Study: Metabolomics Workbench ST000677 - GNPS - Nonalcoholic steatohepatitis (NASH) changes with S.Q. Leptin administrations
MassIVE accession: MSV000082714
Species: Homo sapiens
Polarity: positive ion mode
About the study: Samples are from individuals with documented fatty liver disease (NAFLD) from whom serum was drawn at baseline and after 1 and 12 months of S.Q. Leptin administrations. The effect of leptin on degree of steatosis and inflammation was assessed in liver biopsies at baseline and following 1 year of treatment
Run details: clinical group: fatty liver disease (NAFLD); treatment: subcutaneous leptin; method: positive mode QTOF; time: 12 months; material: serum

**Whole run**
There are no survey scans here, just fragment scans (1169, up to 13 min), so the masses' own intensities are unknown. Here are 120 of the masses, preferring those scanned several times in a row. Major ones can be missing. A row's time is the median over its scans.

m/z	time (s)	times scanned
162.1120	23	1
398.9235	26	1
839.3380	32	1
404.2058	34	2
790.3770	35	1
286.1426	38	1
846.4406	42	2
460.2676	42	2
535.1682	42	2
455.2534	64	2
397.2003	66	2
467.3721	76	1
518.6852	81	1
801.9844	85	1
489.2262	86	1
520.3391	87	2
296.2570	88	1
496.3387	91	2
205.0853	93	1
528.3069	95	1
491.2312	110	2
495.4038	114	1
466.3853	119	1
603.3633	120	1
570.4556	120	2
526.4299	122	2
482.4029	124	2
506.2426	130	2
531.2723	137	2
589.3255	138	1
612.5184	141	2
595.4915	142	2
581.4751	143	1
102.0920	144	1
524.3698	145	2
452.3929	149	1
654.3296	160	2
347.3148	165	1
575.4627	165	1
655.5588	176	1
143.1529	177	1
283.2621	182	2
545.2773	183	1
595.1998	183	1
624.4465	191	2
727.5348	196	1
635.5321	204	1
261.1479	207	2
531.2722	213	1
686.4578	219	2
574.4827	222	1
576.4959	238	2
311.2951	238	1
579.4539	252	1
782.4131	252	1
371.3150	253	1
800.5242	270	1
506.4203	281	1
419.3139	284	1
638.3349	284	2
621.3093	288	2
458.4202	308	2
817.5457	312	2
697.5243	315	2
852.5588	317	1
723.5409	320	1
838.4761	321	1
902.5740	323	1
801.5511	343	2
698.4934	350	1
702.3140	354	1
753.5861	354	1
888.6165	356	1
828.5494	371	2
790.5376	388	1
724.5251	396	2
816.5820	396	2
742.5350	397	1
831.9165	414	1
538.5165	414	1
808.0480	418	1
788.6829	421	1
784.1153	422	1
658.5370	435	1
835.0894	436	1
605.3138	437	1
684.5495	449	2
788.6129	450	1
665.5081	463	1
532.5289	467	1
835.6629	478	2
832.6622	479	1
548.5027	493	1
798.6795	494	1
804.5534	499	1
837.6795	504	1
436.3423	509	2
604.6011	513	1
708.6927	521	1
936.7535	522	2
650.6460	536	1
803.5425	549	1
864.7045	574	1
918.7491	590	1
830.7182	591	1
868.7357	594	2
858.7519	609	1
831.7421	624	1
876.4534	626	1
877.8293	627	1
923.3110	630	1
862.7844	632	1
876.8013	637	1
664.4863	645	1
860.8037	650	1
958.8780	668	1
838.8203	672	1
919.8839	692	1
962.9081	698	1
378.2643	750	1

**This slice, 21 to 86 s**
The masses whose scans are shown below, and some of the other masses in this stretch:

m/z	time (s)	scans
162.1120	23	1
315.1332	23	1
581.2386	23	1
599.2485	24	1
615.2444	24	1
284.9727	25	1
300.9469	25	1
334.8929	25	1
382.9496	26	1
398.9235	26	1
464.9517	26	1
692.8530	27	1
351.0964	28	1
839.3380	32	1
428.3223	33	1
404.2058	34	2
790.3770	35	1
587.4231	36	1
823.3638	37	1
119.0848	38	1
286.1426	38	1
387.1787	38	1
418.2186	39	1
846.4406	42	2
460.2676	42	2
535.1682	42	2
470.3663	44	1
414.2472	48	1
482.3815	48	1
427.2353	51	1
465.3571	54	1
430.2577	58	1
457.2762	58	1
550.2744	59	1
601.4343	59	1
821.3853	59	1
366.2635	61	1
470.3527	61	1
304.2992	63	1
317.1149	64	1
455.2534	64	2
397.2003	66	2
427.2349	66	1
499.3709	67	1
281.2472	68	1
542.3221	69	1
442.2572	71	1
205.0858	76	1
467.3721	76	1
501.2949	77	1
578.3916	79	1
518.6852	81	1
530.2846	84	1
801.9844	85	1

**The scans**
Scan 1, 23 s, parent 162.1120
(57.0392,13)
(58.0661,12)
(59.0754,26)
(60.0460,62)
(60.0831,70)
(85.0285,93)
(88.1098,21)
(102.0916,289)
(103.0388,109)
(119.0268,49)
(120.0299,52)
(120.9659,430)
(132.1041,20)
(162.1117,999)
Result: Composition C7H16NO3+; not identified further.

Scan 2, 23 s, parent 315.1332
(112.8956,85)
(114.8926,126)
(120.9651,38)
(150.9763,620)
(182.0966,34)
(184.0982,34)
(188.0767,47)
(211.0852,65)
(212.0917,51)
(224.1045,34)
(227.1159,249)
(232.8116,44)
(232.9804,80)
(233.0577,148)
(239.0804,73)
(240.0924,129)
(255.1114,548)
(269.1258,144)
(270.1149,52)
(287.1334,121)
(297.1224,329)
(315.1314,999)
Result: Composition C17H19N2O4+; not identified further. This scan alone may not settle the call.

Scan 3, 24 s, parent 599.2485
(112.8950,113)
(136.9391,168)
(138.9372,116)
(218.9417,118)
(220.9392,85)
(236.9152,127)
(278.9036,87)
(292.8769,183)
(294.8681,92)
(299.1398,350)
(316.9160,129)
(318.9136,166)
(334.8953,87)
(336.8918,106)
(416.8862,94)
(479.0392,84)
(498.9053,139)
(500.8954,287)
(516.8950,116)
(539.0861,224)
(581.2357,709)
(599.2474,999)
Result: Tentative composition C33H35N4O7+.

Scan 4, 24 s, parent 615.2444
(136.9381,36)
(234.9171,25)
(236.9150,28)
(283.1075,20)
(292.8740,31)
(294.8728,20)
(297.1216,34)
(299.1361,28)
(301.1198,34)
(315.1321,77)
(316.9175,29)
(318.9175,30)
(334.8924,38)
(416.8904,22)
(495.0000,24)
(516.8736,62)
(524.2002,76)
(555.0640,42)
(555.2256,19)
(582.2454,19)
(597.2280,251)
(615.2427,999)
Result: Composition C33H35N4O8+; not identified further. This scan alone may not settle the call.

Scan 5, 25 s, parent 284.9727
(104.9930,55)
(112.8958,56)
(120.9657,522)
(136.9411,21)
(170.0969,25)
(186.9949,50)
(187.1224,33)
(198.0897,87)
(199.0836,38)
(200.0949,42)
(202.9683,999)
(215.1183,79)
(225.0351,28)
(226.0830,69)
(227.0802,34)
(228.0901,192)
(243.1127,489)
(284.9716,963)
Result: Probably not a sample metabolite as such: salt cluster ion, C6H9O6Na3K+. Estimated probability 0.97.

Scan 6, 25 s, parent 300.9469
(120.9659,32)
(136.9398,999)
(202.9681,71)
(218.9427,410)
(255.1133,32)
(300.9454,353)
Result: Likely inorganic or metal-containing ion. Estimated probability 0.80.

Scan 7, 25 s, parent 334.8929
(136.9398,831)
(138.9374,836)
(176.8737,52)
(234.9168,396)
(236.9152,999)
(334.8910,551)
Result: Likely inorganic or metal-containing ion. Estimated probability 0.80.

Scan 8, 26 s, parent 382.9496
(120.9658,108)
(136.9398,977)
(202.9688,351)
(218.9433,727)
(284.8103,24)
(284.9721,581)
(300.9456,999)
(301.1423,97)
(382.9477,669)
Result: Likely inorganic or metal-containing ion. Estimated probability 0.80.

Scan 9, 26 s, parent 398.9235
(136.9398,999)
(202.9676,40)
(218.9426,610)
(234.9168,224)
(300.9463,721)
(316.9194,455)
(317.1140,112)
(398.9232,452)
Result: Likely inorganic or metal-containing ion. Estimated probability 0.80.

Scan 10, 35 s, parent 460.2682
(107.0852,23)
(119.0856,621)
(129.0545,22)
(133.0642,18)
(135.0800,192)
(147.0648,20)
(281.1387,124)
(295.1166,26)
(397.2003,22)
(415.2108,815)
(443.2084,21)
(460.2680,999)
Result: Tentative composition C26H38NO6+. Estimated probability 0.59.
Peaks:
  460.2680 = C26H38NO6+ precursor
  415.2108 = C24H31O6+ (loss of C2H7N)
  281.1387 = C15H21O5+
  135.0800 = C9H11O+
  119.0856 = C9H11+

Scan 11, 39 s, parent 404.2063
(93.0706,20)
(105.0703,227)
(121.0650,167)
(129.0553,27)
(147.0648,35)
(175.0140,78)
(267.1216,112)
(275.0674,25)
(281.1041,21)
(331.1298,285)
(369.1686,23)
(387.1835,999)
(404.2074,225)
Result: Tentative composition C22H30NO6+.

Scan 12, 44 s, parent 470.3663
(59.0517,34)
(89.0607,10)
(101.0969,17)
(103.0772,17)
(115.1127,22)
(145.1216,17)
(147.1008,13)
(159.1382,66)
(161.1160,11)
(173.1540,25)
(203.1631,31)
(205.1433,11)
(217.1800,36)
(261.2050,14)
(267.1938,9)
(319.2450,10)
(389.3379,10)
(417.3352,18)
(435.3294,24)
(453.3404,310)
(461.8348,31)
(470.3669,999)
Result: Mass differences fit NH3 to 453.3404. By mass alone: 173.1540 C10H21O2+, 159.1382 C9H19O2+, 101.0969 C6H13O+. Tentative formulas, best first: C27H52NO3S+, score 0.33.

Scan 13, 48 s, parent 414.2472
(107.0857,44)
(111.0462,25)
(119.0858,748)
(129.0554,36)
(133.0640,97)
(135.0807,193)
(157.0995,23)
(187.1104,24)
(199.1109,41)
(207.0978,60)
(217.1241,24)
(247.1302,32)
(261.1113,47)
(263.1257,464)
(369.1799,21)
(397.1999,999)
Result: By mass alone: 135.0807 C9H11O+, 119.0858 C9H11+.

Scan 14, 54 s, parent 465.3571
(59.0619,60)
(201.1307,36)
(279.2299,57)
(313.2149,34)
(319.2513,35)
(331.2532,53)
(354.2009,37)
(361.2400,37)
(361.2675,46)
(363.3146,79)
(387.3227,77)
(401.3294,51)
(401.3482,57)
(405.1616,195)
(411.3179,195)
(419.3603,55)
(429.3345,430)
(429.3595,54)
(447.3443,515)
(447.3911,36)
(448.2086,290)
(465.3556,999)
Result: Tentative composition C28H49O5+. Estimated probability 0.84.
Peaks:
  465.3556 = C28H49O5+ precursor
  447.3443 = C28H47O4+ (loss of H2O)
  429.3345 = C28H45O3+ (loss of 2 H2O)
  387.3227 = C26H43O2+ (loss of C2H6O3)
  279.2299 = C18H31O2+

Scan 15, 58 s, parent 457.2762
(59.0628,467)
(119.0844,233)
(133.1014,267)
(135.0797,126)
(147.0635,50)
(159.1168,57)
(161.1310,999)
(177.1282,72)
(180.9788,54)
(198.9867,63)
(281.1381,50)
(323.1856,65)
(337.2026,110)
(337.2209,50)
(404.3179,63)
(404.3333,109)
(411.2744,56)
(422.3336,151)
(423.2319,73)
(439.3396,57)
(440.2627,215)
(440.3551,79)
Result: By mass alone: 159.1168 C12H15+, 133.1014 C10H13+.

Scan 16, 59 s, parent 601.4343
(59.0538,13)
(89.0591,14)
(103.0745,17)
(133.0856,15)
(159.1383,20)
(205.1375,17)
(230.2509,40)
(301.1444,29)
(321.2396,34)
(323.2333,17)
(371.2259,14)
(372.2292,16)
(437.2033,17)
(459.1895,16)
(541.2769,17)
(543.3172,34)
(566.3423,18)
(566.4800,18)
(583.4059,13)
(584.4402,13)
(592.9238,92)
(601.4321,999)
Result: By mass alone: 159.1383 C9H19O2+, 89.0591 C4H9O2+. Possible markers: 89.0591 (polyethylene glycol unit).

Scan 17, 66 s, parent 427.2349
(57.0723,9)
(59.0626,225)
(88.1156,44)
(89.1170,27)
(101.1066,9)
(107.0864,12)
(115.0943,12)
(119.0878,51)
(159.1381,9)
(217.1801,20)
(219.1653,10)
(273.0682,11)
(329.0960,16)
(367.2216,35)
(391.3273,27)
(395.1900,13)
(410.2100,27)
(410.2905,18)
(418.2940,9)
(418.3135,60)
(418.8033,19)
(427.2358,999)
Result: Mass differences fit NH3 to 410.2100. By mass alone: 107.0864 C8H11+.

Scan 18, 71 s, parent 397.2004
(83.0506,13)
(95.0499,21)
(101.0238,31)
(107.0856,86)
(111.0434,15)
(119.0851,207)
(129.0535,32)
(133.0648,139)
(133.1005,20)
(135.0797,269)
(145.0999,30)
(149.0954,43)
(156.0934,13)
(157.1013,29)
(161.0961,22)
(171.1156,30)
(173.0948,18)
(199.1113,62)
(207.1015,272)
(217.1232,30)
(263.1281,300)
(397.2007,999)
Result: Tentative composition C24H29O5+. Estimated probability 0.58.
Peaks:
  397.2007 = C24H29O5+ precursor
  263.1281 = C15H19O4+
  217.1232 = C14H17O2+
  207.1015 = C12H15O3+
  199.1113 = C14H15O+
  173.0948 = C12H13O+
  171.1156 = C13H15+
  161.0961 = C11H13O+
  157.1013 = C12H13+
  149.0954 = C10H13O+
  145.0999 = C11H13+
  135.0797 = C9H11O+
  133.1005 = C10H13+
  133.0648 = C9H9O+
  129.0535 = C6H9O3+
  119.0851 = C9H11+
  111.0434 = C6H7O2+
  107.0856 = C8H11+
  101.0238 = C4H5O3+
  95.0499 = C6H7O+
Possible structures for C24H30O6 [M+H-H2O]+ (probability):
  Dimethyldibenzylidene sorbitol, Cc1ccc(C2OC3COC(c4ccc(C)c(C)c4)OC3C(C(O)CO)O2)cc1C 0.10
  Cc1cc(C)cc(C2OC3COC(c4cc(C)cc(C)c4)OC3C(C(O)CO)O2)c1 0.03
  other 0.87

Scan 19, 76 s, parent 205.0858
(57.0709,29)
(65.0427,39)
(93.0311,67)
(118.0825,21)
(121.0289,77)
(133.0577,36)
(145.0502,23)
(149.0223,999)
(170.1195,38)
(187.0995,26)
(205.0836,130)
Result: Tentatively Monobutyl phthalate, CCCCOC(=O)c1ccccc1C(=O)O (C12H14O4, [M+H-H2O]+). Estimated probability 0.53. Likely class: Benzene and substituted derivatives. This scan alone may not settle the call.
Peaks:
  205.0836 = C12H13O3+ precursor
  149.0223 = C8H5O3+ (loss of C4H8)
  121.0289 = C7H5O2+ (loss of C5H8O)
Possible structures for C12H14O4 [M+H-H2O]+ (probability):
  Monobutyl phthalate, CCCCOC(=O)c1ccccc1C(=O)O 0.53
  other 0.47

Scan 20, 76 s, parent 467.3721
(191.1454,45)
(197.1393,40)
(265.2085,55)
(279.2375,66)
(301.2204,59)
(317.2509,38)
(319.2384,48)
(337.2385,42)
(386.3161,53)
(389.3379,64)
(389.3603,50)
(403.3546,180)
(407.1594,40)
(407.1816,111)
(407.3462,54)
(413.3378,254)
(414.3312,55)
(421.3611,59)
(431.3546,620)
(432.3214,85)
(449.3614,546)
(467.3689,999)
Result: Tentative composition C28H51O5+. This scan alone may not settle the call.

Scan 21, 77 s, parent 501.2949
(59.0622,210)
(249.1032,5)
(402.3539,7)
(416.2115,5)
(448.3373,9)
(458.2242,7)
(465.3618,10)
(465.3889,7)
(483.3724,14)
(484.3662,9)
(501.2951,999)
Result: Tentative composition C28H41N2O6+. Another ion of the same compound would help confirm this.

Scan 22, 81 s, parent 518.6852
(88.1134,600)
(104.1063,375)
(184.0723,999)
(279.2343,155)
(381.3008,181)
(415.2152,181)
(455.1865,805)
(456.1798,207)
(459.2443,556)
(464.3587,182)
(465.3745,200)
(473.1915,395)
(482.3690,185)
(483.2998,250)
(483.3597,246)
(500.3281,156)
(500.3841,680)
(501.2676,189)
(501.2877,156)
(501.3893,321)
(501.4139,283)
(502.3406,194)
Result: By mass alone: 104.1063 C5H14NO+. Possible markers: 104.1063 (choline).

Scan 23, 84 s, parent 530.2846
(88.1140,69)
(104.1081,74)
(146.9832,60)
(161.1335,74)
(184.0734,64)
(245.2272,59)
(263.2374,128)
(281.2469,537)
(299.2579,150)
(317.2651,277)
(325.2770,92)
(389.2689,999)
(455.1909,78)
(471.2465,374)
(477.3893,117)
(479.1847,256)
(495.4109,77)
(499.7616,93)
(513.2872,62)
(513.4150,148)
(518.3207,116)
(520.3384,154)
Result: Tentative composition C26H45NO8P+. This scan alone may not settle the call. Estimated probability 0.76.
Peaks:
  389.2689 = C24H37O4+
  299.2579 = C18H35O3+
  281.2469 = C18H33O2+
  263.2374 = C18H31O+
  245.2272 = C18H29+
  184.0734 = C5H15NO4P+
  146.9832 = C4H4O4P+

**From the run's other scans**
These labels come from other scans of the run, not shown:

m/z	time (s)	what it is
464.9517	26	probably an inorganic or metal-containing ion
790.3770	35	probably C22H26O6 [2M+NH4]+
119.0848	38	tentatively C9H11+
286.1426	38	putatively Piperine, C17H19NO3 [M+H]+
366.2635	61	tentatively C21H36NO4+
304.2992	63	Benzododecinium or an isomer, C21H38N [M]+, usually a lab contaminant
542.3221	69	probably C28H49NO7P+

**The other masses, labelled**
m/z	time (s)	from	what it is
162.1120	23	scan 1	probably C7H16NO3+
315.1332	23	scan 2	probably C17H19N2O4+
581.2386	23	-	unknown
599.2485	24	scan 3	tentatively C33H35N4O7+
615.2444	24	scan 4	probably C33H35N4O8+
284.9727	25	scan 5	probably a salt cluster ion
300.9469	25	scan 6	probably an inorganic or metal-containing ion
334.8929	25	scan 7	probably an inorganic or metal-containing ion
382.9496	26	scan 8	probably an inorganic or metal-containing ion
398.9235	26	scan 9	probably an inorganic or metal-containing ion
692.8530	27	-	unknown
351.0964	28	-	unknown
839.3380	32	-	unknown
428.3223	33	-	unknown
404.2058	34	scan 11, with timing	probably [M+NH4]+ of the molecule that gives 790.3770 (C22H26O6)
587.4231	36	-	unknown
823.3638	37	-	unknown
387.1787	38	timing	probably [M+H]+ of the molecule that gives 790.3770 (C22H26O6)
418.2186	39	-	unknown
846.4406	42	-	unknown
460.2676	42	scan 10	tentatively C26H38NO6+
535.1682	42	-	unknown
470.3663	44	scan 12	unknown
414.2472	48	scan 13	unknown
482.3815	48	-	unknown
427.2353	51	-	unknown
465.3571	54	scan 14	tentatively C28H49O5+
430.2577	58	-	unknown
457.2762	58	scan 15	unknown
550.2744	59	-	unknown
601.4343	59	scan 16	unknown
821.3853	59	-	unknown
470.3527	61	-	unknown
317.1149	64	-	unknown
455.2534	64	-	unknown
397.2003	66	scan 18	tentatively C24H29O5+
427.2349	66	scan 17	unknown
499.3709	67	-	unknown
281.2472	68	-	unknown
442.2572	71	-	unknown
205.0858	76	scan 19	tentatively Monobutyl phthalate, C12H14O4 [M+H-H2O]+, usually a lab contaminant
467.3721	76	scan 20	tentatively C28H51O5+
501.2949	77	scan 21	tentatively C28H41N2O6+
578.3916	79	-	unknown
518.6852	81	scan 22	unknown
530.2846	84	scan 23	tentatively C26H45NO8P+
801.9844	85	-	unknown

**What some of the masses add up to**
- At 35 s, 3 masses probably come from one molecule, C22H26O6: 790.3770 [2M+NH4]+, 387.1787 [M+H]+ and 404.2058 [M+NH4]+.